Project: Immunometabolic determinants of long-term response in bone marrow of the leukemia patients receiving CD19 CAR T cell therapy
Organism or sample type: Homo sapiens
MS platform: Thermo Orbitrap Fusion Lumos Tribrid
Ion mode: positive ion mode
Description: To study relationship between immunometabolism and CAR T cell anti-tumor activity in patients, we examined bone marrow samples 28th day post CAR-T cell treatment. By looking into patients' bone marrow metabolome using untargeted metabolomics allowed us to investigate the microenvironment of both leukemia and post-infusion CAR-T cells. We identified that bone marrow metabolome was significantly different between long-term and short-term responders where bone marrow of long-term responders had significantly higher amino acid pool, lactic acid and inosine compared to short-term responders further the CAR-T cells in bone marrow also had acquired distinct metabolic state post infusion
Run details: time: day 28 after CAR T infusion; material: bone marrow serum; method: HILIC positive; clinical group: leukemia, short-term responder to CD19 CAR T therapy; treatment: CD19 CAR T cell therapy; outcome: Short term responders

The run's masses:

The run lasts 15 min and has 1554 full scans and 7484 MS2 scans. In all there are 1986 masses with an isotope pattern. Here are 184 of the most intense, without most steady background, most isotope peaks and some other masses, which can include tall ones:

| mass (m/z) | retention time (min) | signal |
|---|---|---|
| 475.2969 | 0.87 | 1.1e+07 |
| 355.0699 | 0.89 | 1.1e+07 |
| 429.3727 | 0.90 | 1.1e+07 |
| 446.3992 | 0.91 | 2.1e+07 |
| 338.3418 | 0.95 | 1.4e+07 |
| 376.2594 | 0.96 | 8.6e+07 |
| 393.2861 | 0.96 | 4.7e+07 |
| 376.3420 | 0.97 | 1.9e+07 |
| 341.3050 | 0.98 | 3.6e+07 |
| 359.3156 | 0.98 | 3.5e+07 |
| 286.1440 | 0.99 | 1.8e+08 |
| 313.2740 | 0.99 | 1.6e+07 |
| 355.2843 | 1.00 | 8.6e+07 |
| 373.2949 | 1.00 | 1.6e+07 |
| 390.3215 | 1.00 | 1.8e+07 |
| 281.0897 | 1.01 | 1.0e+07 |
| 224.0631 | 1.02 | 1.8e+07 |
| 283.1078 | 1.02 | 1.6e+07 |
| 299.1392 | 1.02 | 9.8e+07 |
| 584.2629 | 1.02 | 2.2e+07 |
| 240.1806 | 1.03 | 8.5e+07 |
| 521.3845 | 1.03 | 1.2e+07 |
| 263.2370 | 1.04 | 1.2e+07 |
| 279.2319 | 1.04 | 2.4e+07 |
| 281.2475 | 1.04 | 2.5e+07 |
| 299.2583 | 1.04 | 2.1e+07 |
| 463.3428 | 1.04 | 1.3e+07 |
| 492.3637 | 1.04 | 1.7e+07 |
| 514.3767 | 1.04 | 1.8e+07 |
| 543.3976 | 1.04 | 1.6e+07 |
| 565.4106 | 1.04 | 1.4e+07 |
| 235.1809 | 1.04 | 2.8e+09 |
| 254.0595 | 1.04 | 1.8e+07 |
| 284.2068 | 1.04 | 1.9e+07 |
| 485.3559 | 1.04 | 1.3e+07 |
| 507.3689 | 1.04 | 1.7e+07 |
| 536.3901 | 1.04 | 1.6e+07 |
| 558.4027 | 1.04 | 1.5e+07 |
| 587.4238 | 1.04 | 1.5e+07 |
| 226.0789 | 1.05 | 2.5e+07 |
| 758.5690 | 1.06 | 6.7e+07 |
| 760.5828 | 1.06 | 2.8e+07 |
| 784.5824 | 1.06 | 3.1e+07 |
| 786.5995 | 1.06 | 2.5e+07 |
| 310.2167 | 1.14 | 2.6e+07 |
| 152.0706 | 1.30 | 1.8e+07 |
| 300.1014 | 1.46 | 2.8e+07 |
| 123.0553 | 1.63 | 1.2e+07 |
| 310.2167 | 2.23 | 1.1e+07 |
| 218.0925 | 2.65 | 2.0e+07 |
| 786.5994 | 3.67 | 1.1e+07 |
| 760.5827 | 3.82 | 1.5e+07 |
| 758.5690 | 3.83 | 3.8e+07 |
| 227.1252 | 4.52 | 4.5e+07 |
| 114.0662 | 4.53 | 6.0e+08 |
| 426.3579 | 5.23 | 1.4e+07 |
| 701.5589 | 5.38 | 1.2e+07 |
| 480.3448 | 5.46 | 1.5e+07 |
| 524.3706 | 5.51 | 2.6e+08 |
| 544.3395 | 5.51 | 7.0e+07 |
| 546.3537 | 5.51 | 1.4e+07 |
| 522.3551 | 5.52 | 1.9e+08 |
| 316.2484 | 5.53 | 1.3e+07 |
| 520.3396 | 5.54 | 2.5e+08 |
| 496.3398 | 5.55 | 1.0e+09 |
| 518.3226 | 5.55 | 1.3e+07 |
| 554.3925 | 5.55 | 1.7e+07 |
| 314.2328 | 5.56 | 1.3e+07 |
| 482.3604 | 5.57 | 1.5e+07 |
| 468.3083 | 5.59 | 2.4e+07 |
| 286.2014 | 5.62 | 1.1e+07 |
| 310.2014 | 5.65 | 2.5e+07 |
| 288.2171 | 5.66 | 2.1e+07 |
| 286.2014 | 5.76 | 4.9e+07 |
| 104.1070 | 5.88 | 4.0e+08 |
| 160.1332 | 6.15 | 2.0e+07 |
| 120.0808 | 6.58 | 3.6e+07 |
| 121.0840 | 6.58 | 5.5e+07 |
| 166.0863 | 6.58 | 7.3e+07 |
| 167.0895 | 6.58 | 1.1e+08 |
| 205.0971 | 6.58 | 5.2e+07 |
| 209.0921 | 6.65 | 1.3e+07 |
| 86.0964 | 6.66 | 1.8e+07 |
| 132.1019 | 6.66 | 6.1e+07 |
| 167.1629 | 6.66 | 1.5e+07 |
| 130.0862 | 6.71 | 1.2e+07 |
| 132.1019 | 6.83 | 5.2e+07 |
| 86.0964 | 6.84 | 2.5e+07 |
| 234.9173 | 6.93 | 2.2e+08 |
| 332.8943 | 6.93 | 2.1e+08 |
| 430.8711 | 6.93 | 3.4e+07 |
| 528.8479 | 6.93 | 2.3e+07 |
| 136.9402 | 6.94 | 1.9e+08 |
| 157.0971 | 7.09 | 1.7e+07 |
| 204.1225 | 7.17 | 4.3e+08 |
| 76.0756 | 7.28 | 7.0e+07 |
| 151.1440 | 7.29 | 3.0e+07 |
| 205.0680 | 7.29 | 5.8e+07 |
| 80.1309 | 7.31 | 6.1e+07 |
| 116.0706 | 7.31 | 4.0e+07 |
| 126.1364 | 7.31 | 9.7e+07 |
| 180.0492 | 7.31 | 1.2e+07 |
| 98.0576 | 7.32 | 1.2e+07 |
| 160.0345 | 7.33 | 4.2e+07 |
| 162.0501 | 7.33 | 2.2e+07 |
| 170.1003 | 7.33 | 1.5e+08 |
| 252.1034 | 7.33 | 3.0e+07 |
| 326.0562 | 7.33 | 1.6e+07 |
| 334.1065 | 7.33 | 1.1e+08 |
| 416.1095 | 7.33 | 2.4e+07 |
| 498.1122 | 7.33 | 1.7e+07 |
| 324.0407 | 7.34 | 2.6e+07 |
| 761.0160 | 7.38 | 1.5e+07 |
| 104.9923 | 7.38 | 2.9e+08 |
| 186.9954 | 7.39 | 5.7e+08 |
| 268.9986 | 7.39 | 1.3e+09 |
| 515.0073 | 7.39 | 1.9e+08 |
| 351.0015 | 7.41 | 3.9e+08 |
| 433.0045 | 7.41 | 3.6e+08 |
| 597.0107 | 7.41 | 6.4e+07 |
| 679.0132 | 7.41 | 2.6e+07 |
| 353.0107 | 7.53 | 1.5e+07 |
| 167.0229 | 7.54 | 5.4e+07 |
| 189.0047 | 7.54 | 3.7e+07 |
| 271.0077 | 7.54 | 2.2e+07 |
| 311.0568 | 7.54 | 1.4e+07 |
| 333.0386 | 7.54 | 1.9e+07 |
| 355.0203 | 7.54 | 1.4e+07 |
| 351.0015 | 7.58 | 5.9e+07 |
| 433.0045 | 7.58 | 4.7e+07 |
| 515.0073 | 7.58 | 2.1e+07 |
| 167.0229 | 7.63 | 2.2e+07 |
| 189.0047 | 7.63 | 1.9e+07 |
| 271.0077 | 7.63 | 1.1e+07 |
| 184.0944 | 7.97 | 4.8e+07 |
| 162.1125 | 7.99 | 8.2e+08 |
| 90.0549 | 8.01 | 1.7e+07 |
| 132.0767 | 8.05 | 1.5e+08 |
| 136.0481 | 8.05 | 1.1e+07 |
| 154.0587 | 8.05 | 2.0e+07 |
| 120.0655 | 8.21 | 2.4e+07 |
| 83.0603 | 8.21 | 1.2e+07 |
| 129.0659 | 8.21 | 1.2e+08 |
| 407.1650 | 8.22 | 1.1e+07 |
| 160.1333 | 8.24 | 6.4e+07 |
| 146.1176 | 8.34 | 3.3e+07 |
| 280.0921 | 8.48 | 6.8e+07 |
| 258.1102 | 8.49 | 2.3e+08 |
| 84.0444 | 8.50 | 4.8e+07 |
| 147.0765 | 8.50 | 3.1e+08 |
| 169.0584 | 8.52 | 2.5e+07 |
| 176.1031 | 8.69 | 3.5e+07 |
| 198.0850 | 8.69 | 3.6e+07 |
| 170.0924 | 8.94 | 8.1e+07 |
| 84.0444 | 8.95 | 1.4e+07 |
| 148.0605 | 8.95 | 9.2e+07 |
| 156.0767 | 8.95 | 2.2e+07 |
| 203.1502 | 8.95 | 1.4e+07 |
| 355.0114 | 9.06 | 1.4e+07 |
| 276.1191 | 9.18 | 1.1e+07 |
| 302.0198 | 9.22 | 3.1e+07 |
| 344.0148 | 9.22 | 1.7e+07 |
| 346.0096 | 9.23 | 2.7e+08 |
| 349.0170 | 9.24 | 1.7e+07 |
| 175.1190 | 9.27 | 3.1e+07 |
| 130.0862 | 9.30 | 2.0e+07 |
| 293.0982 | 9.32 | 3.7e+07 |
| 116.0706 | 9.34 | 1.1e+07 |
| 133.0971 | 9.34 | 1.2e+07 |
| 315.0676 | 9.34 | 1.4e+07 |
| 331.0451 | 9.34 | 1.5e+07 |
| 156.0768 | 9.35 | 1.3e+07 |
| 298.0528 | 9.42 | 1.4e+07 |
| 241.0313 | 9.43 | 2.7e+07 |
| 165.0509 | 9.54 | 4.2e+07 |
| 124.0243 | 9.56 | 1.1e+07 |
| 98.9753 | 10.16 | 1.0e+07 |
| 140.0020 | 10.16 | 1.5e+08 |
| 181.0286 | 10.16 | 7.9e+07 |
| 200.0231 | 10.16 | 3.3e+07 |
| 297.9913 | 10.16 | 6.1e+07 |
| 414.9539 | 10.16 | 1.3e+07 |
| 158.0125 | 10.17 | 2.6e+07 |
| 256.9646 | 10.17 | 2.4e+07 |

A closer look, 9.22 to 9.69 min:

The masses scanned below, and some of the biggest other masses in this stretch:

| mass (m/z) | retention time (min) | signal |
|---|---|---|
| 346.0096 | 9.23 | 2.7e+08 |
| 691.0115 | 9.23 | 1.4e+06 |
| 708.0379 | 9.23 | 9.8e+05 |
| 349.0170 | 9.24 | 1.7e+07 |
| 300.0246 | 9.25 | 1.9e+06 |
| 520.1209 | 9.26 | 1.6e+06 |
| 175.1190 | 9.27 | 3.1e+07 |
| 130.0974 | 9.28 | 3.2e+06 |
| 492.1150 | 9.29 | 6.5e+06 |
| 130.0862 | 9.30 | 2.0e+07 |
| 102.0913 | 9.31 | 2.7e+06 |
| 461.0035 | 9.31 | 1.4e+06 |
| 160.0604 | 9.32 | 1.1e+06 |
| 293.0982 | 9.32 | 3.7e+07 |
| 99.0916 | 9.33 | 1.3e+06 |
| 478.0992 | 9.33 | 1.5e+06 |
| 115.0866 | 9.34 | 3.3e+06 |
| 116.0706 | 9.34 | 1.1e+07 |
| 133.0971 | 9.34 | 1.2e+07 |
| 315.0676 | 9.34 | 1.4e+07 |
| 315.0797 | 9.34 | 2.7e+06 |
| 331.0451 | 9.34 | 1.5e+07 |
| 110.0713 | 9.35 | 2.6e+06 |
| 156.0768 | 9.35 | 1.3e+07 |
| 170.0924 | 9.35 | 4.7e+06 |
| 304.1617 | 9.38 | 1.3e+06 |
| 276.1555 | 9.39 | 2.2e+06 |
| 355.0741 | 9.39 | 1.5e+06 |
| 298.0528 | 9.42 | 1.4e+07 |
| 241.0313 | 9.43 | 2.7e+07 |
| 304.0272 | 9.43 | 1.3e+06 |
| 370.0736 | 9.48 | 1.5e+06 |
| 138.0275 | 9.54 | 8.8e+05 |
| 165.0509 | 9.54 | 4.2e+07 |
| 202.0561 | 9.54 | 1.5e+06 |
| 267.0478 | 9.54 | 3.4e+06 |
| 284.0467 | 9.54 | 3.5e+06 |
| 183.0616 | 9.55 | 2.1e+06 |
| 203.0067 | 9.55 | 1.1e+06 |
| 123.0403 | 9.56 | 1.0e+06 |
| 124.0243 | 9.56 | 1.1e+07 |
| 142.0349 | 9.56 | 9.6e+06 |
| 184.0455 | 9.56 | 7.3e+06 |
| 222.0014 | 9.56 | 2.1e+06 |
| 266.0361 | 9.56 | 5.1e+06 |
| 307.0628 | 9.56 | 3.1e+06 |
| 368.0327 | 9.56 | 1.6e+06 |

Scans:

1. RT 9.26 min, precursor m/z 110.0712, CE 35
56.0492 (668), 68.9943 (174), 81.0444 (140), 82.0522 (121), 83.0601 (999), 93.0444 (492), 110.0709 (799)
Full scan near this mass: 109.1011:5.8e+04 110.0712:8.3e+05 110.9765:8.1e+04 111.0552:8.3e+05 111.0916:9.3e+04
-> Composition C5H8N3+; not identified further. May be an in-source fragment. (p = 1.00).
Peak assignments:
- 110.0709 C5H8N3+ precursor
- 93.0444 C5H5N2+ (NH3 lost)
- 83.0601 C4H7N2+ (HCN lost)
- 81.0444 C4H5N2+ (CH3N lost)
- 56.0492 C3H6N+ (C2H2N2 lost)

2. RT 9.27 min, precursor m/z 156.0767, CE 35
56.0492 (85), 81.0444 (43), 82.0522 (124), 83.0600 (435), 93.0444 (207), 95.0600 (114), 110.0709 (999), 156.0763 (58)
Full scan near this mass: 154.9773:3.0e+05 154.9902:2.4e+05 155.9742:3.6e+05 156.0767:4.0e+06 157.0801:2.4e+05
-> Level 2: histidine | C6H9N3O2 | [M+H]+ | NC(Cc1cnc[nH]1)C(=O)O. Class: Organic acids and derivatives > Carboxylic acids and derivatives.
Peak assignments:
- 156.0763 C6H10N3O2+ precursor
- 110.0709 C5H8N3+ histidine immonium
- 95.0600 C5H7N2+ (CH3NO2 lost)
- 93.0444 C5H5N2+ (CH5NO2 lost)
- 83.0600 C4H7N2+ (piece *Cc1cnc[nH]1)
- 81.0444 C4H5N2+ (piece *Cc1cnc[nH]1)
- 56.0492 C3H6N+

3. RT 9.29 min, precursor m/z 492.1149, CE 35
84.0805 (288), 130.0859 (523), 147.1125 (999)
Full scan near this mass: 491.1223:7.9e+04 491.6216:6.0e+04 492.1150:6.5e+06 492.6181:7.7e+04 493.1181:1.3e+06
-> Low-mass fragments fit 147.1125 C6H15N2O2+, 130.0859 C6H12NO2+, 84.0805 C5H10N+. Possible markers: 84.0805 (lysine or pipecolate immonium).

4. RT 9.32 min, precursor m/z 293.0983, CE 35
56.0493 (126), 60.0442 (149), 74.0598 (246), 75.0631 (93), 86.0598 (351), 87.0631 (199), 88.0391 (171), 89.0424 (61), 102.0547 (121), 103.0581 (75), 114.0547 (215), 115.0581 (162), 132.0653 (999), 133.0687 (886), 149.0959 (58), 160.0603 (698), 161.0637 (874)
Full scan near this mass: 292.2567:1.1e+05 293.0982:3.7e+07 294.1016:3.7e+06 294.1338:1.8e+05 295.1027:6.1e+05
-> [M+H]+ of C10H16N2O8: EDTA, O=C(O)CN(CCN(CC(=O)O)CC(=O)O)CC(=O)O, or an isomer much like it. (p = 0.91). Class: Carboxylic acids and derivatives.
Peak assignments:
- 160.0603 C6H10NO4+
- 132.0653 C5H10NO3+
- 114.0547 C5H8NO2+
- 102.0547 C4H8NO2+
- 88.0391 C3H6NO2+
- 86.0598 C4H8NO+
- 74.0598 C3H8NO+
- 60.0442 C2H6NO+
- 56.0493 C3H6N+
Ranked candidates for C10H16N2O8 [M+H]+:
- EDTA, O=C(O)CN(CCN(CC(=O)O)CC(=O)O)CC(=O)O (45%)
- other (55%)

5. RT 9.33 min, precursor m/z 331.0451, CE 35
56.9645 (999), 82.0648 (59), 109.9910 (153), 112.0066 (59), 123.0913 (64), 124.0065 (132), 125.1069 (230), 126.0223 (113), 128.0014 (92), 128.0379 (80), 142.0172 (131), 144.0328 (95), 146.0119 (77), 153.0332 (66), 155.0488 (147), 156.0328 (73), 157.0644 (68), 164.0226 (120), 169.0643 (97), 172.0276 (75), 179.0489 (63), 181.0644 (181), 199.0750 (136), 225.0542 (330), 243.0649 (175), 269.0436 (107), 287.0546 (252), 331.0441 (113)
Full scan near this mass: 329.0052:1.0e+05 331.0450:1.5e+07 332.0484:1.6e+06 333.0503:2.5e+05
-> Neutral losses: CO2 to 287.0546. Low-mass fragments fit 125.1069 C7H13N2+, 123.0913 C7H11N2+, 82.0648 C5H8N+.

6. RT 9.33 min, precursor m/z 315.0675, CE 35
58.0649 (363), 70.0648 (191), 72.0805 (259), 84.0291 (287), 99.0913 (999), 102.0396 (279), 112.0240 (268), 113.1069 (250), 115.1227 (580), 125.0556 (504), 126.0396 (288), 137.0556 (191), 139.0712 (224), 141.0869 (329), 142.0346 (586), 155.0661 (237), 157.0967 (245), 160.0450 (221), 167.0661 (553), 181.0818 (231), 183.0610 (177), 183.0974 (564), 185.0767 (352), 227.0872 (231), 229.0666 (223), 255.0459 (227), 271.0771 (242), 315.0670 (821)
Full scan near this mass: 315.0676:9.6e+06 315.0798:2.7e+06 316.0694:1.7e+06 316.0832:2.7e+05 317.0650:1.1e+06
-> Formula candidates: C9H19N2O6S2+, score 0.21. Neutral losses: CO2 to 271.0771, C2H4O2 to 255.0459, C3H2O3 to 229.0666. Low-mass fragments fit 113.1069 C6H13N2+, 99.0913 C5H11N2+, 72.0805 C4H10N+, 70.0648 C4H8N+, 58.0649 C3H8N+. Possible markers: 70.0648 (proline immonium).

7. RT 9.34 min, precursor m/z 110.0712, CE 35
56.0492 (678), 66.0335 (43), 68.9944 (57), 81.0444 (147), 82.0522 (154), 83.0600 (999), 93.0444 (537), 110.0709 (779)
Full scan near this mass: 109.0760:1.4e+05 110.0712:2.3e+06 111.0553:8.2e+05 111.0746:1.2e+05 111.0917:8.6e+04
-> Comes out with scan 2, whose fragments include this mass, so it may be a piece formed before the scan. Going by this scan only: Composition C5H8N3+; not identified further. May be an in-source fragment. (p = 1.00).
Peak assignments:
- 110.0709 C5H8N3+ precursor
- 93.0444 C5H5N2+ (NH3 lost)
- 83.0600 C4H7N2+ (HCN lost)
- 81.0444 C4H5N2+ (CH3N lost)
- 66.0335 C4H4N+ (CH4N2 lost)
- 56.0492 C3H6N+ (C2H2N2 lost)

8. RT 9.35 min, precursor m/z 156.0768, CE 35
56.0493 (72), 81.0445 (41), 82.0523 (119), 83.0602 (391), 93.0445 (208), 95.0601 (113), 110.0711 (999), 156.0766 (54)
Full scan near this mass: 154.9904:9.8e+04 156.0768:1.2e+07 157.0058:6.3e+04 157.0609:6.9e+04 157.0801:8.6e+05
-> Neutral formula C6H9N3O2 ([M+H]+); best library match histidine, SMILES NC(Cc1cnc[nH]1)C(=O)O. Compound class: Organic acids and derivatives > Carboxylic acids and derivatives.
Peak assignments:
- 156.0766 C6H10N3O2+ precursor
- 110.0711 C5H8N3+ histidine immonium
- 95.0601 C5H7N2+ (CH3NO2 lost)
- 93.0445 C5H5N2+ (CH5NO2 lost)
- 83.0602 C4H7N2+ (piece *Cc1cnc[nH]1)
- 81.0445 C4H5N2+ (piece *Cc1cnc[nH]1)
- 56.0493 C3H6N+

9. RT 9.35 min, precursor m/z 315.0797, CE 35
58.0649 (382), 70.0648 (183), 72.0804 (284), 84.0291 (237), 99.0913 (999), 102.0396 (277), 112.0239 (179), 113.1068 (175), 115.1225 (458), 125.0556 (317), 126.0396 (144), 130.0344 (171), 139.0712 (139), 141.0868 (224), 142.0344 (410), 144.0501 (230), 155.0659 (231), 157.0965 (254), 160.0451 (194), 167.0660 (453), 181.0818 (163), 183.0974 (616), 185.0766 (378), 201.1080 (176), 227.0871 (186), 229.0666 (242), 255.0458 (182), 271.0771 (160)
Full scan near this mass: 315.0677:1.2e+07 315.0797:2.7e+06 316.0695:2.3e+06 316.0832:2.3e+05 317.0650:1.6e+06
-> Comes out with scan 4, and together they fit one molecule, C10H16N2O8, as [M+H]+ there and [M+Na]+ here. Likely EDTA, O=C(O)CN(CCN(CC(=O)O)CC(=O)O)CC(=O)O (C10H16N2O8, [M+Na]+). (p = 0.84) Class: Carboxylic acids and derivatives. Another ion of the same compound would help confirm this. The spectrum may be mixed.
Peak assignments:
- 255.0458 C9H12NaO7+ (CH4N2O lost)
- 227.0871 C6H15N2O7+ (C4HNaO lost)
- 185.0766 C4H13N2O6+
- 181.0818 C5H13N2O5+
- 167.0660 C4H11N2O5+
- 157.0965 C7H13N2O2+
- 155.0659 C3H11N2O5+
- 142.0344 C2H8NO6+
- 139.0712 C3H11N2O4+
- 126.0396 C2H8NO5+
- 125.0556 C2H9N2O4+
- 115.1225 C6H15N2+
- 113.1068 C6H13N2+
- 112.0239 CH6NO5+
- 99.0913 C5H11N2+
- 72.0804 C4H10N+
- 70.0648 C4H8N+
- 58.0649 C3H8N+

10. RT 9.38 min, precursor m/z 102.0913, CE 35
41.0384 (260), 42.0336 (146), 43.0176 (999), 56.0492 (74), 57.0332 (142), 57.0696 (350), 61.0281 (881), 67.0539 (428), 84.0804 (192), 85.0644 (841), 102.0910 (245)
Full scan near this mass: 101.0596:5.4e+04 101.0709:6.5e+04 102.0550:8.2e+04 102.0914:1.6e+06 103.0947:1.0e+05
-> Composition C5H12NO+; not identified further. May be an in-source fragment. (p = 1.00).
Peak assignments:
- 102.0910 C5H12NO+ precursor
- 85.0644 C5H9O+ (NH3 lost)
- 84.0804 C5H10N+ (H2O lost)
- 67.0539 C5H7+ (H2O + NH3 lost)
- 57.0696 C4H9+ (CH3NO lost)
- 57.0332 C3H5O+ (C2H7N lost)
- 56.0492 C3H6N+ (C2H6O lost)
- 43.0176 C2H3O+ (C3H9N lost)
- 42.0336 C2H4N+ (C3H8O lost)
- 41.0384 C3H5+ (C2H7NO lost)

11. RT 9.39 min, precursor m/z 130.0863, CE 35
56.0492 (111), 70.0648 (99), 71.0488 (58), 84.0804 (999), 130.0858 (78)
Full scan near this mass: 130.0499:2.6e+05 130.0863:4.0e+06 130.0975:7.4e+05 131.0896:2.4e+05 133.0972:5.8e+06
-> Composition C6H12NO2+; not identified further. (p = 1.00). Class: Carboxylic acids and derivatives.
Peak assignments:
- 130.0858 C6H12NO2+ precursor
- 84.0804 C5H10N+ (CH2O2 lost)
- 71.0488 C4H7O+ (C2H5NO lost)
- 70.0648 C4H8N+ (C2H4O2 lost)
- 56.0492 C3H6N+ (C3H6O2 lost)

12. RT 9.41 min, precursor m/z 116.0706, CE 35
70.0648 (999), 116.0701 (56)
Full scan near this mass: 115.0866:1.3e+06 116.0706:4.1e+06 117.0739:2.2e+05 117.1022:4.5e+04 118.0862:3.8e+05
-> Composition C5H10NO2+; not identified further. Another ion of the same compound would help confirm this. (p = 0.98).
Peak assignments:
- 116.0701 C5H10NO2+ precursor
- 70.0648 C4H8N+ (CH2O2 lost)

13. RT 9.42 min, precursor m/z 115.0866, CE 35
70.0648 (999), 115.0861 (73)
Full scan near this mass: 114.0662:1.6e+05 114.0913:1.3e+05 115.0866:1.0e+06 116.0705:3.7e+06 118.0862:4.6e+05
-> Composition C5H11N2O+; not identified further. (p = 1.00). Class: Carboxylic acids and derivatives.
Peak assignments:
- 115.0861 C5H11N2O+ precursor
- 70.0648 C4H8N+ (CH3NO lost)
Ranked candidates:
- 3-aminopiperidin-2-one, NC1CCCNC1=O as [M+H]+ (26%)
- Ornithine, NCCCC(N)C(=O)O as [M+H-H2O]+ (16%)
- prolinamide, NC(=O)C1CCCN1 as [M+H]+ (4%)
- other (54%)

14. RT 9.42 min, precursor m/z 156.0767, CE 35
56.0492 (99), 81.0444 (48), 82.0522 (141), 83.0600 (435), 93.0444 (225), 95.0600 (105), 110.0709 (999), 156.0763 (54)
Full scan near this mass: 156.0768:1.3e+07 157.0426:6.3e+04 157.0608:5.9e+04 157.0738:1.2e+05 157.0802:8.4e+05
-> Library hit: histidine; C6H9N3O2; [M+H]+; NC(Cc1cnc[nH]1)C(=O)O. Belongs to Organic acids and derivatives > Carboxylic acids and derivatives.
Peak assignments:
- 156.0763 C6H10N3O2+ precursor
- 110.0709 C5H8N3+ histidine immonium
- 95.0600 C5H7N2+ (CH3NO2 lost)
- 93.0444 C5H5N2+ (CH5NO2 lost)
- 83.0600 C4H7N2+ (piece *Cc1cnc[nH]1)
- 81.0444 C4H5N2+ (piece *Cc1cnc[nH]1)
- 56.0492 C3H6N+

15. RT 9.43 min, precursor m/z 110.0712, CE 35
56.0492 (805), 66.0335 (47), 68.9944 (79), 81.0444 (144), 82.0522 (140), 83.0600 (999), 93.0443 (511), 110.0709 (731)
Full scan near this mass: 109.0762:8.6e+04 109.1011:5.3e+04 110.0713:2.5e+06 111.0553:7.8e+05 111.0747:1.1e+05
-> Appears at about the same time as scan 2, whose fragments include this mass, so it may be a piece formed before the scan. From this scan alone: Composition C5H8N3+; not identified further. May be an in-source fragment. (p = 1.00).
Peak assignments:
- 110.0709 C5H8N3+ precursor
- 93.0443 C5H5N2+ (NH3 lost)
- 83.0600 C4H7N2+ (HCN lost)
- 81.0444 C4H5N2+ (CH3N lost)
- 66.0335 C4H4N+ (CH4N2 lost)
- 56.0492 C3H6N+ (C2H2N2 lost)

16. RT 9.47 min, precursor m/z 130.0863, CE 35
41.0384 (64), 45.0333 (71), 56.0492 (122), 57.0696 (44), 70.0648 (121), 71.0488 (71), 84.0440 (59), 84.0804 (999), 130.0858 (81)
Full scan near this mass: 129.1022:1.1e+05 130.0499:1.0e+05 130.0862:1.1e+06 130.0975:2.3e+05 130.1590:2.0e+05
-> Composition C6H12NO2+; not identified further. (p = 1.00). Class: Carboxylic acids and derivatives.
Peak assignments:
- 130.0858 C6H12NO2+ precursor
- 84.0804 C5H10N+ (CH2O2 lost)
- 84.0440 C4H6NO+ (C2H6O lost)
- 71.0488 C4H7O+ (C2H5NO lost)
- 70.0648 C4H8N+ (C2H4O2 lost)
- 57.0696 C4H9+ (C2H3NO2 lost)
- 56.0492 C3H6N+ (C3H6O2 lost)
- 45.0333 C2H5O+ (C4H7NO lost)
- 41.0384 C3H5+ (C3H7NO2 lost)

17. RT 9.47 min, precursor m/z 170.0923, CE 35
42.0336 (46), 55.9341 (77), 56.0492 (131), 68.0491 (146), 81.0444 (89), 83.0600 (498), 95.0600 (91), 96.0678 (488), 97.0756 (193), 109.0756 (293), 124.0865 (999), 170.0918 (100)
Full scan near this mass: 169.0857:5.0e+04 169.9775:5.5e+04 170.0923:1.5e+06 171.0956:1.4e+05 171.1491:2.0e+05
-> Likely 1-Methyl-L-histidine, Cn1cnc(CC(N)C(=O)O)c1 (C7H11N3O2, [M+H]+). (p = 0.87). Class: Carboxylic acids and derivatives.
Peak assignments:
- 170.0918 C7H12N3O2+ precursor
- 124.0865 C6H10N3+ (CH2O2 lost)
- 109.0756 C6H9N2+ (CH3NO2 lost)
- 97.0756 C5H9N2+ (piece *Cc1cn(C)cn1)
- 95.0600 C5H7N2+ (piece *Cc1cn(C)cn1)
- 83.0600 C4H7N2+ (piece *c1cn(C)cn1)
- 81.0444 C4H5N2+ (piece *c1cn(C)cn1)
- 68.0491 C4H6N+
- 56.0492 C3H6N+
- 42.0336 C2H4N+
Ranked candidates for C7H11N3O2 [M+H]+:
- 1-Methyl-L-histidine, Cn1cnc(CC(N)C(=O)O)c1 (87%)
- other (13%)

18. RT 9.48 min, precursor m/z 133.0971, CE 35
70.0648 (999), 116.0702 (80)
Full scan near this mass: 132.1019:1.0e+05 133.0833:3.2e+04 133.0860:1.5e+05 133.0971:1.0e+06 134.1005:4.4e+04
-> Likely Ornithine, NCCCC(N)C(=O)O (C5H12N2O2, [M+H]+). (p = 0.82). Class: Carboxylic acids and derivatives.
Peak assignments:
- 116.0702 C5H10NO2+ (NH3 lost)
- 70.0648 C4H8N+ (CH5NO2 lost)
Ranked candidates for C5H12N2O2 [M+H]+:
- Ornithine, NCCCC(N)C(=O)O (82%)
- other (18%)

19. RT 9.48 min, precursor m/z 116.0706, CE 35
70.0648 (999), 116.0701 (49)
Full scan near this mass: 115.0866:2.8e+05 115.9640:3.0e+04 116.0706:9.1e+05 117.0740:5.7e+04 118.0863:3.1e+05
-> Appears at about the same time as scan 18, and the two masses fit one molecule, C5H12N2O2, as [M+H]+ there and [M+H-NH3]+ here. Without that clue: Likely Proline, O=C(O)C1CCCN1 (C5H9NO2, [M+H]+). (p = 0.86). Class: Carboxylic acids and derivatives. A better scan would help confirm this.
Peak assignments:
- 116.0701 C5H10NO2+ precursor
- 70.0648 C4H8N+ pyrrolinium (proline/pyrrolidine immonium)
Ranked candidates for C5H9NO2 [M+H]+:
- Proline, O=C(O)C1CCCN1 (86%)
- other (14%)

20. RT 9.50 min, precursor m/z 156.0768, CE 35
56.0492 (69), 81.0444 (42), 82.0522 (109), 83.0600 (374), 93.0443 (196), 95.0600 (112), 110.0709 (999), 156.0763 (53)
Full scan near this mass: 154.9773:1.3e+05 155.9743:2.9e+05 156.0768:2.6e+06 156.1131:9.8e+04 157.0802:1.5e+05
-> [M+H]+, C6H9N3O2, NC(Cc1cnc[nH]1)C(=O)O, histidine [level 2]. Belongs to Organic acids and derivatives / Carboxylic acids and derivatives.
Peak assignments:
- 156.0763 C6H10N3O2+ precursor
- 110.0709 C5H8N3+ histidine immonium
- 95.0600 C5H7N2+ (CH3NO2 lost)
- 93.0443 C5H5N2+ (CH5NO2 lost)
- 83.0600 C4H7N2+ (piece *Cc1cnc[nH]1)
- 81.0444 C4H5N2+ (piece *Cc1cnc[nH]1)
- 56.0492 C3H6N+

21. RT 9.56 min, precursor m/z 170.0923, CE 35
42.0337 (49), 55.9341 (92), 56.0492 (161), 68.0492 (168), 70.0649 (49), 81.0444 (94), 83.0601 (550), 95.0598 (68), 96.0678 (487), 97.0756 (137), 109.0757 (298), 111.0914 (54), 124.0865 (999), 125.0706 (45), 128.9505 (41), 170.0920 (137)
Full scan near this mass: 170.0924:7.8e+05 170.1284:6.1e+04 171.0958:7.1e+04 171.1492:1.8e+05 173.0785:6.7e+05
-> Likely 1-Methyl-L-histidine, Cn1cnc(CC(N)C(=O)O)c1 (C7H11N3O2, [M+H]+). (p = 0.87). Class: Carboxylic acids and derivatives.
Peak assignments:
- 170.0920 C7H12N3O2+ precursor
- 125.0706 C6H9N2O+ (CH3NO lost)
- 124.0865 C6H10N3+ (CH2O2 lost)
- 111.0914 C6H11N2+ (CHNO2 lost)
- 109.0757 C6H9N2+ (CH3NO2 lost)
- 97.0756 C5H9N2+ (piece *Cc1cn(C)cn1)
- 95.0598 C5H7N2+ (piece *Cc1cn(C)cn1)
- 83.0601 C4H7N2+ (piece *c1cn(C)cn1)
- 81.0444 C4H5N2+ (piece *c1cn(C)cn1)
- 70.0649 C4H8N+
- 68.0492 C4H6N+
- 56.0492 C3H6N+
- 42.0337 C2H4N+
Ranked candidates for C7H11N3O2 [M+H]+:
- 1-Methyl-L-histidine, Cn1cnc(CC(N)C(=O)O)c1 (87%)
- other (13%)

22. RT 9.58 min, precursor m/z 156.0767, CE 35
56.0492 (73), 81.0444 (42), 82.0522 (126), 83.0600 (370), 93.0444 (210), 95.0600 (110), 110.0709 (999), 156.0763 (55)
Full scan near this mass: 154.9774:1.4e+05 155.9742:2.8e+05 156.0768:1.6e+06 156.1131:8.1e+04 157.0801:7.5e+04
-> Neutral formula C6H9N3O2 ([M+H]+); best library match histidine, SMILES NC(Cc1cnc[nH]1)C(=O)O. (Organic acids and derivatives / Carboxylic acids and derivatives).
Peak assignments:
- 156.0763 C6H10N3O2+ precursor
- 110.0709 C5H8N3+ histidine immonium
- 95.0600 C5H7N2+ (CH3NO2 lost)
- 93.0444 C5H5N2+ (CH5NO2 lost)
- 83.0600 C4H7N2+ (piece *Cc1cnc[nH]1)
- 81.0444 C4H5N2+ (piece *Cc1cnc[nH]1)
- 56.0492 C3H6N+

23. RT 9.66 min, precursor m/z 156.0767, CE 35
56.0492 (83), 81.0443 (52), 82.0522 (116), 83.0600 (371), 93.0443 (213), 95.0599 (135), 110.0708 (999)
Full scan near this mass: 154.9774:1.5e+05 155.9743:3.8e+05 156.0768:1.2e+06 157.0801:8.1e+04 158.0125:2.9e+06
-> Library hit: histidine; C6H9N3O2; [M+H]+; NC(Cc1cnc[nH]1)C(=O)O. Belongs to Organic acids and derivatives > Carboxylic acids and derivatives.
Peak assignments:
- 110.0708 C5H8N3+ histidine immonium
- 95.0599 C5H7N2+ (CH3NO2 lost)
- 93.0443 C5H5N2+ (CH5NO2 lost)
- 83.0600 C4H7N2+ (piece *Cc1cnc[nH]1)
- 81.0443 C4H5N2+ (piece *Cc1cnc[nH]1)
- 56.0492 C3H6N+

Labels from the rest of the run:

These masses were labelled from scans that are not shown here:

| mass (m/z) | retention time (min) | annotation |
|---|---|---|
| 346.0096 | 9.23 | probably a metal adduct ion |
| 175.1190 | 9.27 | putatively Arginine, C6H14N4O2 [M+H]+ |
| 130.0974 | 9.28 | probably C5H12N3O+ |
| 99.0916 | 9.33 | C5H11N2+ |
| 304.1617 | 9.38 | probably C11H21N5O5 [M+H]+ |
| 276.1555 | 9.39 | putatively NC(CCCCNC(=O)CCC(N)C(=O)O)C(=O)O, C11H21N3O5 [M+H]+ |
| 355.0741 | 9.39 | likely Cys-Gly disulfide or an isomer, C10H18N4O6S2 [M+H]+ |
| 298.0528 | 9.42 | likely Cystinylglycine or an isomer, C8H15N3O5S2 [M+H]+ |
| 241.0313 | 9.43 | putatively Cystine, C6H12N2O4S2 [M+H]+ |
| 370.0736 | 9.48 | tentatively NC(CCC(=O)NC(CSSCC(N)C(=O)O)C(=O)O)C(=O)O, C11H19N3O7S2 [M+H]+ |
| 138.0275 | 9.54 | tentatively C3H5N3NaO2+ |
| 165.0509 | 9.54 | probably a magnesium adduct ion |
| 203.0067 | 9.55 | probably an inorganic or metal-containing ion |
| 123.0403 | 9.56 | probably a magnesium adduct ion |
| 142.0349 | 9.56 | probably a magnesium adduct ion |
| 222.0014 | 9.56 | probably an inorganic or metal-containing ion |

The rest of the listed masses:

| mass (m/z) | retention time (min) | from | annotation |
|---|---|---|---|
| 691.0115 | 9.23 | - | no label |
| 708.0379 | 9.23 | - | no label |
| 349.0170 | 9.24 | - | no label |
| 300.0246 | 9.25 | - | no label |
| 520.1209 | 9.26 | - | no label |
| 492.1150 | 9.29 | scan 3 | no label |
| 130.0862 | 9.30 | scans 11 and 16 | C6H12NO2+ |
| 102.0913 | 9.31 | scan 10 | C5H12NO+ |
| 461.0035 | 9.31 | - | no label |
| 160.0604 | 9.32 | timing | probably an in-source fragment of the molecule that gives 293.0982 (EDTA or an isomer), usually a lab contaminant |
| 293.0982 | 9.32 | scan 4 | EDTA or an isomer, C10H16N2O8 [M+H]+, usually a lab contaminant |
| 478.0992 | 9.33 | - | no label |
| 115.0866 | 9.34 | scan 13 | C5H11N2O+ |
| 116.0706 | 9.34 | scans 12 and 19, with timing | likely Proline, C5H9NO2 [M+H]+, though it may just be [M+H-NH3]+ of the molecule that gives 133.0971 (likely Ornithine) |
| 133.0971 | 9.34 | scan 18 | likely Ornithine, C5H12N2O2 [M+H]+ |
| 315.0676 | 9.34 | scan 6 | no label |
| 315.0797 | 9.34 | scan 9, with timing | probably [M+Na]+ of the molecule that gives 293.0982 (EDTA or an isomer), usually a lab contaminant |
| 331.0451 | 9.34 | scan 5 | no label |
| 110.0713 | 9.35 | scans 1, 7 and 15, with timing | C5H8N3+, probably an in-source fragment of the molecule that gives 156.0768 (putatively histidine) |
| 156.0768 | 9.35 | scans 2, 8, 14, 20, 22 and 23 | putatively histidine, C6H9N3O2 [M+H]+ |
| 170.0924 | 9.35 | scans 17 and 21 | likely 1-Methyl-L-histidine, C7H11N3O2 [M+H]+ |
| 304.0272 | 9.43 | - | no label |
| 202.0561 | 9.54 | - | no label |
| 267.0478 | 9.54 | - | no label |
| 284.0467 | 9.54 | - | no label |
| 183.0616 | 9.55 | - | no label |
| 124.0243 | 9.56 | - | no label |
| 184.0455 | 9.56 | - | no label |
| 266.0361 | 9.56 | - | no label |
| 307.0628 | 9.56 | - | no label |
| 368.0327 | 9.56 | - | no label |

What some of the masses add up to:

- At 9.32 min, 3 masses probably come from one molecule, EDTA or an isomer (C10H16N2O8), usually a lab contaminant: 293.0982 [M+H]+, 315.0797 [M+Na]+ and 160.0604 fragment.
- At 9.35 min, 2 masses probably come from one molecule, putatively histidine (C6H9N3O2): 156.0768 [M+H]+ and 110.0713 fragment.